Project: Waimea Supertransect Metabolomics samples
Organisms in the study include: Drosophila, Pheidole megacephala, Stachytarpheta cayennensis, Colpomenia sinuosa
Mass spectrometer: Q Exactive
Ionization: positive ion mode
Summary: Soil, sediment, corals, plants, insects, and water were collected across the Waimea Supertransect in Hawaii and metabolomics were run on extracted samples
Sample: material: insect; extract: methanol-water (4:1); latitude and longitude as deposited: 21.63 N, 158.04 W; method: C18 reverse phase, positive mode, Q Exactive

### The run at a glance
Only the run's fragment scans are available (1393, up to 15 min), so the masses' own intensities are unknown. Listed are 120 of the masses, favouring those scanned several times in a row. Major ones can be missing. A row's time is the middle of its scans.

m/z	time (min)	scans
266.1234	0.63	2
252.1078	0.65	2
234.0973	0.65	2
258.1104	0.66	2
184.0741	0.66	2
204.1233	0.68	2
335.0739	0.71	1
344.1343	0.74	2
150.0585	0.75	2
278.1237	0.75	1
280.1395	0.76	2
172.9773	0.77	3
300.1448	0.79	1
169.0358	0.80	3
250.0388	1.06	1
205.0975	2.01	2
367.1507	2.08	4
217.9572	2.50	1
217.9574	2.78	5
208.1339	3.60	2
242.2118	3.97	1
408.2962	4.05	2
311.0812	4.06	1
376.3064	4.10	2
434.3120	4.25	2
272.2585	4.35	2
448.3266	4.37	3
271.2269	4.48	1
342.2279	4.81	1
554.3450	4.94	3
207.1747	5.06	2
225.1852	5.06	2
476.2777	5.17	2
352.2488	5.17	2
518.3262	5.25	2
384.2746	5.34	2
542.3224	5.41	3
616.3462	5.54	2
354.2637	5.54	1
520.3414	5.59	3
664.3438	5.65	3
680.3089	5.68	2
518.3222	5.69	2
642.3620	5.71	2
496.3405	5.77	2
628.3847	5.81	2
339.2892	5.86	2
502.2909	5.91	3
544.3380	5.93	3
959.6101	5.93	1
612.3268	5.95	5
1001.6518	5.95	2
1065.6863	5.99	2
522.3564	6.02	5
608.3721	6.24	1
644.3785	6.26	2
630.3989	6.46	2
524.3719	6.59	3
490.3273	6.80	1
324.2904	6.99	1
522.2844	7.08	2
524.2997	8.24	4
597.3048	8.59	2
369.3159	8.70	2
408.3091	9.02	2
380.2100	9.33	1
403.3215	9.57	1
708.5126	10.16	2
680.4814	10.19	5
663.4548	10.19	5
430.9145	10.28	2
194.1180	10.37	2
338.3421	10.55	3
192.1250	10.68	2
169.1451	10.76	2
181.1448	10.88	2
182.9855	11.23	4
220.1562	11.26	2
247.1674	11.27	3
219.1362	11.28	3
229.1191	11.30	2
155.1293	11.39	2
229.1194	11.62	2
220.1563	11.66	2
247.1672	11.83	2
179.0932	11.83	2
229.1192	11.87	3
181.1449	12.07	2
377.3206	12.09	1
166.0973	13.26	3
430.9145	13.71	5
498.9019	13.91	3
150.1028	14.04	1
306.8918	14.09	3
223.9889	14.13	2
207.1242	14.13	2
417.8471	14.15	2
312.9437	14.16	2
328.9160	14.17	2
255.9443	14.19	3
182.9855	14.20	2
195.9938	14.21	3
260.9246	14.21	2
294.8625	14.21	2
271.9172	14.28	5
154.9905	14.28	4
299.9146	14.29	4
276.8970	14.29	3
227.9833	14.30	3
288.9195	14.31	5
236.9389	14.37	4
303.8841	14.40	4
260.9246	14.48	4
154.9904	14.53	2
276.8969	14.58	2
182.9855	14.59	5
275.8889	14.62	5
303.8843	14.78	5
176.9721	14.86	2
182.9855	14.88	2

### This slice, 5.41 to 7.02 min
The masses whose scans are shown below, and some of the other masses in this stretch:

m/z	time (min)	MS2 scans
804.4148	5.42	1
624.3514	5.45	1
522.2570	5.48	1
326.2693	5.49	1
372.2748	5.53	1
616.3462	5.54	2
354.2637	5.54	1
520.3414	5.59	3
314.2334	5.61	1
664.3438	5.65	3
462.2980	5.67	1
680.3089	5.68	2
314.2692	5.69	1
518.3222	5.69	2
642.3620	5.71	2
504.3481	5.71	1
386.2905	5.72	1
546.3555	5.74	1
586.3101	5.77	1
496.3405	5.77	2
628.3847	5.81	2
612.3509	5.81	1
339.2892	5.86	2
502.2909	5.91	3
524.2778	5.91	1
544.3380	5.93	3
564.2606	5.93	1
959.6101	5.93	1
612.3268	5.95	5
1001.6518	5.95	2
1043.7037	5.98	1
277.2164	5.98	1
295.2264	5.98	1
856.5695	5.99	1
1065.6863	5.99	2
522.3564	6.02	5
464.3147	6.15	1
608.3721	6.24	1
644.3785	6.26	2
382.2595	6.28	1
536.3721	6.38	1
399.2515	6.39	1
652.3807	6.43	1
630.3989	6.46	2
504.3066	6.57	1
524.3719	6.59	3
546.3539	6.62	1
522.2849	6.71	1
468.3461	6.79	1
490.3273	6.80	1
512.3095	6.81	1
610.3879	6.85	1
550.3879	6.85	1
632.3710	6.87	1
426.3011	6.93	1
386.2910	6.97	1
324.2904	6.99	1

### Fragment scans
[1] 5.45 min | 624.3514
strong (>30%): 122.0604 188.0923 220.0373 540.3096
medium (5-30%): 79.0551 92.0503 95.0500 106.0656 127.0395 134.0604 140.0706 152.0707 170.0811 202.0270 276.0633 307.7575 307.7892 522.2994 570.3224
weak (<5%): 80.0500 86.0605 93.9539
Small ions: 127.0395 C6H7O3+, 122.0604 C7H8NO+, 106.0656 C7H8N+, 95.0500 C6H7O+, 92.0503 C6H6N+, 79.0551 C6H7+. No confident formula. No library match.

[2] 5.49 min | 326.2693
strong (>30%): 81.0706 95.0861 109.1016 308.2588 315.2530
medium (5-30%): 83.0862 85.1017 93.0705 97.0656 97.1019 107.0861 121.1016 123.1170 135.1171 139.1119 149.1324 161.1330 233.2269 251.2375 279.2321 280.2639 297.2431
Ion formula C19H36NO3+; adduct and structure open.
Peaks:
  308.2588: C19H34NO2+ loss of H2O
  297.2431: C18H33O3+ loss of CH3N
  280.2639: C18H34NO+ loss of CH2O2
  279.2321: C18H31O2+ loss of CH5NO
  251.2375: C17H31O+ loss of C2H5NO2
  233.2269: C17H29+ loss of C2H7NO3
  161.1330: C12H17+
  149.1324: C11H17+
  139.1119: C9H15O+
  135.1171: C10H15+
  123.1170: C9H15+
  121.1016: C9H13+
  109.1016: C8H13+
  107.0861: C8H11+
  97.1019: C7H13+
  97.0656: C6H9O+
  95.0861: C7H11+
  93.0705: C7H9+
  85.1017: C6H13+
  83.0862: C6H11+
  81.0706: C6H9+

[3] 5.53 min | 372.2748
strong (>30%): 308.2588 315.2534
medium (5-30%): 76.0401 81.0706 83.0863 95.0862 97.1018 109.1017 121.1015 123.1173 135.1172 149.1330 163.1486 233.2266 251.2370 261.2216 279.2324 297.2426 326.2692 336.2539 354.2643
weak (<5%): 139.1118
Likely formula C20H37NO5 ([M+H]+, ion C20H38NO5+).
Possible structures for C20H37NO5 [M+H]+ (probability):
  0.23 18-(carboxymethylamino)-18-oxooctadecanoic acid, O=C(O)CCCCCCCCCCCCCCCCC(=O)NCC(=O)O (in silico)
  0.77 something else
Peaks:
  354.2643: C20H36NO4+ loss of H2O
  336.2539: C20H34NO3+ loss of 2 H2O
  326.2692: C19H36NO3+ loss of CH2O2
  315.2534: C18H35O4+ loss of C2H3NO
  308.2588: C19H34NO2+ loss of CH2O2 + H2O
  297.2426: C18H33O3+ loss of C2H5NO2
  279.2324: C18H31O2+ loss of C2H7NO3
  261.2216: C18H29O+
  251.2370: C17H31O+
  233.2266: C17H29+
  163.1486: C12H19+
  149.1330: C11H17+
  139.1118: C9H15O+
  135.1172: C10H15+
  123.1173: C9H15+
  121.1015: C9H13+
  109.1017: C8H13+
  97.1018: C7H13+
  95.0862: C7H11+
  83.0863: C6H11+
  81.0706: C6H9+
  76.0401: C2H6NO2+

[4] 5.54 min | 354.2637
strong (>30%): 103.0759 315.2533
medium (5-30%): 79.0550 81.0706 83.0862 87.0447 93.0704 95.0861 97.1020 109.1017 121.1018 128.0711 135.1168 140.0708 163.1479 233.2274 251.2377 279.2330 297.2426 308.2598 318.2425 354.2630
Elutes with scan 3, and the two masses fit one molecule, C20H37NO5, as [M+H]+ there and [M+H-H2O]+ here. That would make the ion C20H36NO4+.
Peaks:
  354.2630: C20H36NO4+ (precursor)
  315.2533: C18H35O4+ loss of C2HN
  308.2598: C19H34NO2+ loss of CH2O2
  297.2426: C18H33O3+ loss of C2H3NO
  279.2330: C18H31O2+ loss of C2H5NO2
  251.2377: C17H31O+
  233.2274: C17H29+
  163.1479: C12H19+
  140.0708: C7H10NO2+
  135.1168: C10H15+
  128.0711: C6H10NO2+
  121.1018: C9H13+
  109.1017: C8H13+
  103.0759: C5H11O2+
  97.1020: C7H13+
  95.0861: C7H11+
  93.0704: C7H9+
  87.0447: C4H7O2+
  83.0862: C6H11+
  81.0706: C6H9+
  79.0550: C6H7+

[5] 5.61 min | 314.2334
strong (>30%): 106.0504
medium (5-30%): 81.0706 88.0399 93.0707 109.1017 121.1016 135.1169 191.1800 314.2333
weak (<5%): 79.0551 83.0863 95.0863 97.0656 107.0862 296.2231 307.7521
Ion formula C17H32NO4+; adduct and structure open. Class: Carboxylic acids and derivatives.
Peaks:
  314.2333: C17H32NO4+ (precursor)
  191.1800: C14H23+
  135.1169: C10H15+
  121.1016: C9H13+
  109.1017: C8H13+
  107.0862: C8H11+
  106.0504: C3H8NO3+
  95.0863: C7H11+
  93.0707: C7H9+
  88.0399: C3H6NO2+
  81.0706: C6H9+

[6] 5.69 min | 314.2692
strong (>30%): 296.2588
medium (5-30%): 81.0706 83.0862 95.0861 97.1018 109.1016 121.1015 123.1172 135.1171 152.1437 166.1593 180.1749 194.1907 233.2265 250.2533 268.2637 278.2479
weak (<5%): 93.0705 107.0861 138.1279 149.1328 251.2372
Ion formula C18H36NO3+; adduct and structure open.
Peaks:
  296.2588: C18H34NO2+ loss of H2O
  278.2479: C18H32NO+ loss of 2 H2O
  268.2637: C17H34NO+ loss of CH2O2
  251.2372: C17H31O+ loss of CH5NO2
  250.2533: C17H32N+ loss of CH2O2 + H2O
  233.2265: C17H29+
  194.1907: C13H24N+
  180.1749: C12H22N+
  166.1593: C11H20N+
  152.1437: C10H18N+
  149.1328: C11H17+
  138.1279: C9H16N+
  135.1171: C10H15+
  123.1172: C9H15+
  121.1015: C9H13+
  109.1016: C8H13+
  97.1018: C7H13+
  95.0861: C7H11+
  93.0705: C7H9+
  83.0862: C6H11+
  81.0706: C6H9+

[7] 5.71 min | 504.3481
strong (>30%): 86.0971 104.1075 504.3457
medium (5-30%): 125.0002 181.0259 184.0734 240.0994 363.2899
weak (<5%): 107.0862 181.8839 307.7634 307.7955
Likely formula C26H50NO6P ([M+H]+, ion C26H51NO6P+). Class: Glycerophospholipids.
Peaks:
  504.3457: C26H51NO6P+ (precursor)
  363.2899: C23H39O3+
  184.0734: C5H15NO4P+
  125.0002: C2H6O4P+
  104.1075: C5H14NO+
  86.0971: C5H12N+

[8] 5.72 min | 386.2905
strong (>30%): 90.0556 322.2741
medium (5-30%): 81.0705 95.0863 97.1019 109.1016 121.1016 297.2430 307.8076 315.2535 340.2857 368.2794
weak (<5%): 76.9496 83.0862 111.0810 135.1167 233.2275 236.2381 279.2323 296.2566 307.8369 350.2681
Likely formula C21H39NO5 ([M+H]+, ion C21H40NO5+).
Possible structures for C21H39NO5 [M+H]+ (probability):
  0.19 18-[[(1S)-1-carboxyethyl]amino]-18-oxooctadecanoic acid, CC(NC(=O)CCCCCCCCCCCCCCCCC(=O)O)C(=O)O (in silico)
  0.81 something else
Peaks:
  340.2857: C20H38NO3+ loss of CH2O2
  322.2741: C20H36NO2+ loss of CH2O2 + H2O
  315.2535: C18H35O4+ loss of C3H5NO
  297.2430: C18H33O3+ loss of C3H7NO2
  279.2323: C18H31O2+
  236.2381: C16H30N+
  233.2275: C17H29+
  121.1016: C9H13+
  109.1016: C8H13+
  97.1019: C7H13+
  95.0863: C7H11+
  90.0556: C3H8NO2+
  83.0862: C6H11+
  81.0705: C6H9+

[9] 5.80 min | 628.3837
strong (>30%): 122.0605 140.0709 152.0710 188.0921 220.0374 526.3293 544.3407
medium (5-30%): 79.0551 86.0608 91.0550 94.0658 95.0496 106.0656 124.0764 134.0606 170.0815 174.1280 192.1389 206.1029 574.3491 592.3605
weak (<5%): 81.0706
Small ions: 174.1280 C12H16N+, 124.0764 C7H10NO+, 122.0605 C7H8NO+, 106.0656 C7H8N+, 95.0496 C6H7O+, 94.0658 C6H8N+, 91.0550 C7H7+, 86.0608 C4H8NO+, 79.0551 C6H7+. Formula candidates: C36H54NO8+ 0.13. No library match.

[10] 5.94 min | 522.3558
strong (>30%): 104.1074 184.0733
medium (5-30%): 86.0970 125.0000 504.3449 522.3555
LPC 18:1, C26H52NO7P, [M+H]+; lysophosphatidylcholine by its class-specific fragments.
Peaks:
  522.3555: C26H53NO7P+ (precursor)
  504.3449: C26H51NO6P+ loss of H2O
  184.0733: C5H15NO4P+
  125.0000: C2H6O4P+
  104.1074: C5H14NO+
  86.0970: C5H12N+

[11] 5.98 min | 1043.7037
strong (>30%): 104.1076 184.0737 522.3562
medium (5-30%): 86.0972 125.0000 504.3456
Comes out with scan 10, and together they fit one molecule, C26H52NO7P, as [M+H]+ there and [2M+H]+ here. That would make the ion C52H105N2O14P2+.
Peaks:
  504.3456: C26H51NO6P+
  184.0737: C5H15NO4P+
  125.0000: C2H6O4P+
  104.1076: C5H14NO+
  86.0972: C5H12N+

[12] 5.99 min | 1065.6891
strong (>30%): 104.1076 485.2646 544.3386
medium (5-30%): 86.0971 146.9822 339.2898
Elutes with scan 10, and together they fit one molecule, C26H52NO7P, as [M+H]+ there and [2M+Na]+ here. That would make the ion C52H104N2NaO14P2+.
Peaks:
  146.9822: C2H5NaO4P+
  104.1076: C5H14NO+
  86.0971: C5H12N+

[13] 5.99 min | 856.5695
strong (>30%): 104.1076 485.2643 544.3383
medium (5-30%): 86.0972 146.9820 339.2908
Small ions: 104.1076 C5H14NO+, 86.0972 C5H12N+. No confident formula. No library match.

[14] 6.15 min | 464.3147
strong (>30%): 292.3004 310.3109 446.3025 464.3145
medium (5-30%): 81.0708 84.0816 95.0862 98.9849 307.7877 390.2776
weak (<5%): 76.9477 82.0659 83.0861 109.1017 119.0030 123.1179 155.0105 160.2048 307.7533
C23H46NO6P, seen as [M+H]+: LPE O-18:2. Compound class: ether lysophosphatidylethanolamine.
Peaks:
  464.3145: C23H47NO6P+ (precursor)
  390.2776: C20H41NO4P+ loss of C3H6O2
  310.3109: C20H40NO+
  292.3004: C20H38N+
  155.0105: C3H8O5P+
  123.1179: C9H15+
  109.1017: C8H13+
  98.9849: H4O4P+
  95.0862: C7H11+
  84.0816: C5H10N+
  83.0861: C6H11+
  82.0659: C5H8N+
  81.0708: C6H9+

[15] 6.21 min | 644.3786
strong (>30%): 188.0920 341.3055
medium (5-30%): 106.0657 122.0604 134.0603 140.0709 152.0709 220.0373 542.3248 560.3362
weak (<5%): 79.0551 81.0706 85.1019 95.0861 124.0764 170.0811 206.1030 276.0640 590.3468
Likely formula C29H58NO12P ([M+H]+, ion C29H59NO12P+). Class: Glycerophospholipids.
Possible structures for C29H58NO12P [M+H]+ (probability):
  0.32 CCCCCCCCCCCCCCCCCC(=O)OCC(O)COP(=O)(O)OCCNCC1(O)OCC(O)C(O)C1O
  0.17 CCCCCCCCCCCCCCCCCC(=O)OC(CO)COP(=O)(O)OCCNCC1(O)OCC(O)C(O)C1O
  0.51 something else
Peaks:
  590.3468: C29H53NO9P+ loss of 3 H2O
  560.3362: C28H51NO8P+
  542.3248: C28H49NO7P+
  341.3055: C21H41O3+
  220.0373: C7H11NO5P+
  206.1030: C8H16NO5+
  188.0920: C8H14NO4+
  170.0811: C8H12NO3+
  152.0709: C8H10NO2+
  140.0709: C7H10NO2+
  134.0603: C8H8NO+
  122.0604: C7H8NO+
  106.0657: C7H8N+
  95.0861: C7H11+
  81.0706: C6H9+

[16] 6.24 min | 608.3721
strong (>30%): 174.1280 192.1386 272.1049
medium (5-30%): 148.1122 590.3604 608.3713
Small ions: 174.1280 C12H16N+, 148.1122 C10H14N+. No confident formula. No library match.

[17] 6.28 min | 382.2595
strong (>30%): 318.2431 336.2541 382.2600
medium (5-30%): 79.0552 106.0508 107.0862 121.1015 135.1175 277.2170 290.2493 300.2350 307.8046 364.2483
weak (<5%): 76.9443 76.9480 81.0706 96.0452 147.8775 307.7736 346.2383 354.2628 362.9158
Best ion formula, uncertain: C21H36NO5+.
Peaks:
  382.2600: C21H36NO5+ (precursor)
  364.2483: C21H34NO4+ loss of H2O
  346.2383: C21H32NO3+ loss of 2 H2O
  336.2541: C20H34NO3+ loss of CH2O2
  318.2431: C20H32NO2+ loss of CH2O2 + H2O
  300.2350: C20H30NO+
  290.2493: C19H32NO+ loss of C2H4O4
  277.2170: C18H29O2+
  135.1175: C10H15+
  121.1015: C9H13+
  107.0862: C8H11+
  106.0508: C3H8NO3+
  96.0452: C5H6NO+
  81.0706: C6H9+
  79.0552: C6H7+

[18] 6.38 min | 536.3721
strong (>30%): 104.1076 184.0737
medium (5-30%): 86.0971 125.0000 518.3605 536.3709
lysophosphatidylcholine; LPC 19:1; C27H54NO7P; [M+H]+.
Peaks:
  536.3709: C27H55NO7P+ (precursor)
  184.0737: C5H15NO4P+
  125.0000: C2H6O4P+
  104.1076: C5H14NO+
  86.0971: C5H12N+

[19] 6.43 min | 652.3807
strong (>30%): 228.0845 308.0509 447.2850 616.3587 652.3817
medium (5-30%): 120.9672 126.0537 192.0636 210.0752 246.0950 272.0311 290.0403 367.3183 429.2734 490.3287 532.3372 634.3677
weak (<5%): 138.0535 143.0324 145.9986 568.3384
C35H48F2N7O3+ fits the precursor's mass; [M+H]+ of C35H47F2N7O3. Structure not assigned.
Peaks:
  652.3817: C35H48F2N7O3+ (precursor)
  634.3677: C35H46F2N7O2+ loss of H2O
  616.3587: C35H44F2N7O+ loss of 2 H2O
  447.2850: C26H37F2N2O2+
  246.0950: C11H14F2NO3+

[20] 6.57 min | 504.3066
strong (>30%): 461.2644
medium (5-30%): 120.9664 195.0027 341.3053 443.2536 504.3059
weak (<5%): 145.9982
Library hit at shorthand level: LPE 18:0 | C23H48NO7P | [M+Na]+. The spectrum gives chain length, not branching or attachment site.
Peaks:
  504.3059: C23H48NNaO7P+ (precursor)
  461.2644: C21H43NaO7P+ loss of C2H5N
  443.2536: C21H41NaO6P+ loss of C2H7NO
  341.3053: C21H41O3+
  145.9982: C2H6NNaO3P+

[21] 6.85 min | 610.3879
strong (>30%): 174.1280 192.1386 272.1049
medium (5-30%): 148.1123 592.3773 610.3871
Level 4: C33H56NO7P | [M+H]+.
Peaks:
  610.3871: C33H57NO7P+ (precursor)
  592.3773: C33H55NO6P+ loss of H2O
  272.1049: C12H19NO4P+
  192.1386: C12H18NO+
  174.1280: C12H16N+
  148.1123: C10H14N+

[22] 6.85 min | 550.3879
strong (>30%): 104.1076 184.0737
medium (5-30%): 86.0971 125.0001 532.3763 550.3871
Lipid: LPC 20:1 (C28H56NO7P, [M+H]+).
Peaks:
  550.3871: C28H57NO7P+ (precursor)
  532.3763: C28H55NO6P+ loss of H2O
  184.0737: C5H15NO4P+
  125.0001: C2H6O4P+
  104.1076: C5H14NO+
  86.0971: C5H12N+

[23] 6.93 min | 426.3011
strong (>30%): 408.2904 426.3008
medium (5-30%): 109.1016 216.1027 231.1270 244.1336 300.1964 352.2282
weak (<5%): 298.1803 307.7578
Ion formula C27H40NO3+; adduct and structure open.
Peaks:
  426.3008: C27H40NO3+ (precursor)
  408.2904: C27H38NO2+ loss of H2O
  352.2282: C23H30NO2+ loss of C4H10O
  300.1964: C19H26NO2+
  244.1336: C15H18NO2+
  216.1027: C13H14NO2+
  109.1016: C8H13+

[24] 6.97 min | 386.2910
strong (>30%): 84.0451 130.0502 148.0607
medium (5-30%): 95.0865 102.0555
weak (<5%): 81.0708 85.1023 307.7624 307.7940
Level 2: C21H39NO5 | [M+H]+ | C(CCCCCCCC)CCCCCCC(=O)NC(CCC(=O)O)C(=O)O Chain, branch and double-bond positions are not determined.
Peaks:
  148.0607: C5H10NO4+
  130.0502: C5H8NO3+
  102.0555: C4H8NO2+
  95.0865: C7H11+
  85.1023: C6H13+
  84.0451: C4H6NO+
  81.0708: C6H9+

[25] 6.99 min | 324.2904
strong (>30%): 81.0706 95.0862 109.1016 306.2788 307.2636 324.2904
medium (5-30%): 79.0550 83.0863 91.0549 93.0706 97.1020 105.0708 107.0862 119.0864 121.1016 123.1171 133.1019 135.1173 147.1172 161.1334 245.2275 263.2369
Ion formula C20H38NO2+; adduct and structure open.
Peaks:
  324.2904: C20H38NO2+ (precursor)
  307.2636: C20H35O2+ loss of NH3
  263.2369: C18H31O+ loss of C2H7NO
  245.2275: C18H29+
  161.1334: C12H17+
  147.1172: C11H15+
  135.1173: C10H15+
  133.1019: C10H13+
  123.1171: C9H15+
  121.1016: C9H13+
  119.0864: C9H11+
  109.1016: C8H13+
  107.0862: C8H11+
  105.0708: C8H9+
  97.1020: C7H13+
  95.0862: C7H11+
  93.0706: C7H9+
  91.0549: C7H7+
  83.0863: C6H11+
  81.0706: C6H9+
  79.0550: C6H7+

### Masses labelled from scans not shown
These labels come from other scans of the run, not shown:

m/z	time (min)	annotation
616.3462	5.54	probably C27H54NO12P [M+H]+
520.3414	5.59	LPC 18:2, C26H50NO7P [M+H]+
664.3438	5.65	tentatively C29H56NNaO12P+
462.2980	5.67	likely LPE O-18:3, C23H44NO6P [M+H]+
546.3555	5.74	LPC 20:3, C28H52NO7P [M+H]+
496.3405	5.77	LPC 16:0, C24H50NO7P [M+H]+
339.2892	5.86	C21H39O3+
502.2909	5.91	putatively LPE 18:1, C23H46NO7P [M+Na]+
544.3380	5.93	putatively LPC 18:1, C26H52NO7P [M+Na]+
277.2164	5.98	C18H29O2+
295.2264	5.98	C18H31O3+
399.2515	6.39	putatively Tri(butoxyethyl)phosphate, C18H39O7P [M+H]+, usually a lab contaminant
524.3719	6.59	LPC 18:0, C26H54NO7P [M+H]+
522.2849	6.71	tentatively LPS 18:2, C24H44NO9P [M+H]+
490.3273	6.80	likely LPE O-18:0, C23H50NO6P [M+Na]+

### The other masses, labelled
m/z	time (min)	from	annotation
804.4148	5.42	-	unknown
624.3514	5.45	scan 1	unknown
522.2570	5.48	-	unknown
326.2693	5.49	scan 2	C19H36NO3+
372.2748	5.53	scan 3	probably C20H37NO5 [M+H]+
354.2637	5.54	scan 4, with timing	probably [M+H-H2O]+ of the molecule that gives 372.2748 (C20H37NO5)
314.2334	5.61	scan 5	C17H32NO4+
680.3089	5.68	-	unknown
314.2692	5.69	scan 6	C18H36NO3+
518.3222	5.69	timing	probably [M+Na]+ of the molecule that gives 496.3405 (LPC 16:0)
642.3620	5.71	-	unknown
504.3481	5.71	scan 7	probably C26H50NO6P [M+H]+
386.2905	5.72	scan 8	probably C21H39NO5 [M+H]+
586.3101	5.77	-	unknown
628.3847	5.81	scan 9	unknown
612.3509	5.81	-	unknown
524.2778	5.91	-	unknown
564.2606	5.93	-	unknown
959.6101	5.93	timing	probably [2M+H]+ of the molecule that gives 502.2909 (putatively LPE 18:1)
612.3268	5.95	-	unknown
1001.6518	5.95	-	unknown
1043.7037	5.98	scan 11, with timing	probably [2M+H]+ of the molecule that gives 522.3564 (LPC 18:1)
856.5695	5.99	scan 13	unknown
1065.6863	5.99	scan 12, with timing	probably [2M+Na]+ of the molecule that gives 522.3564 (LPC 18:1)
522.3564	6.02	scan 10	LPC 18:1, C26H52NO7P [M+H]+
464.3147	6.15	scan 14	putatively LPE O-18:2, C23H46NO6P [M+H]+
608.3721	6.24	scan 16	unknown
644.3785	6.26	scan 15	probably C29H58NO12P [M+H]+
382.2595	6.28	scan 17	tentatively C21H36NO5+
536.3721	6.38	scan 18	LPC 19:1, C27H54NO7P [M+H]+
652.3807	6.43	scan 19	probably C35H47F2N7O3 [M+H]+
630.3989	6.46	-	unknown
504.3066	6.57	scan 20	putatively LPE 18:0, C23H48NO7P [M+Na]+
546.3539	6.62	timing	probably [M+Na]+ of the molecule that gives 524.3719 (LPC 18:0)
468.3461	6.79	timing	probably [M+H]+ of the molecule that gives 490.3273 (likely LPE O-18:0)
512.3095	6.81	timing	probably [M+2Na-H]+ of the molecule that gives 490.3273 (likely LPE O-18:0)
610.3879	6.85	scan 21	probably C33H56NO7P [M+H]+
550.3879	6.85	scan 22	LPC 20:1, C28H56NO7P [M+H]+
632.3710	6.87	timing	probably [M+Na]+ of the molecule that gives 610.3879 (C33H56NO7P)
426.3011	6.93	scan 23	C27H40NO3+
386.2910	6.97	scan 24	putatively CCCCCCCCCCCCCCCC(=O)NC(CCC(=O)O)C(=O)O or an isomer, C21H39NO5 [M+H]+
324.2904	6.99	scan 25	C20H38NO2+

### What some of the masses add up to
- At 5.53 min, 2 masses probably come from one molecule, C20H37NO5: 372.2748 [M+H]+ and 354.2637 [M+H-H2O]+.
- At 5.77 min, 2 masses probably come from one molecule, LPC 16:0 (C24H50NO7P): 496.3405 [M+H]+ and 518.3222 [M+Na]+.
- At 5.91 min, 2 masses probably come from one molecule, putatively LPE 18:1 (C23H46NO7P): 502.2909 [M+Na]+ and 959.6101 [2M+H]+.
- At 6.02 min, 3 masses probably come from one molecule, LPC 18:1 (C26H52NO7P): 522.3564 [M+H]+, 1043.7037 [2M+H]+ and 1065.6863 [2M+Na]+.
- At 6.59 min, 2 masses probably come from one molecule, LPC 18:0 (C26H54NO7P): 524.3719 [M+H]+ and 546.3539 [M+Na]+.
- At 6.80 min, 3 masses probably come from one molecule, likely LPE O-18:0 (C23H50NO6P): 490.3273 [M+Na]+, 468.3461 [M+H]+ and 512.3095 [M+2Na-H]+.
- At 6.85 min, 2 masses probably come from one molecule, C33H56NO7P: 610.3879 [M+H]+ and 632.3710 [M+Na]+.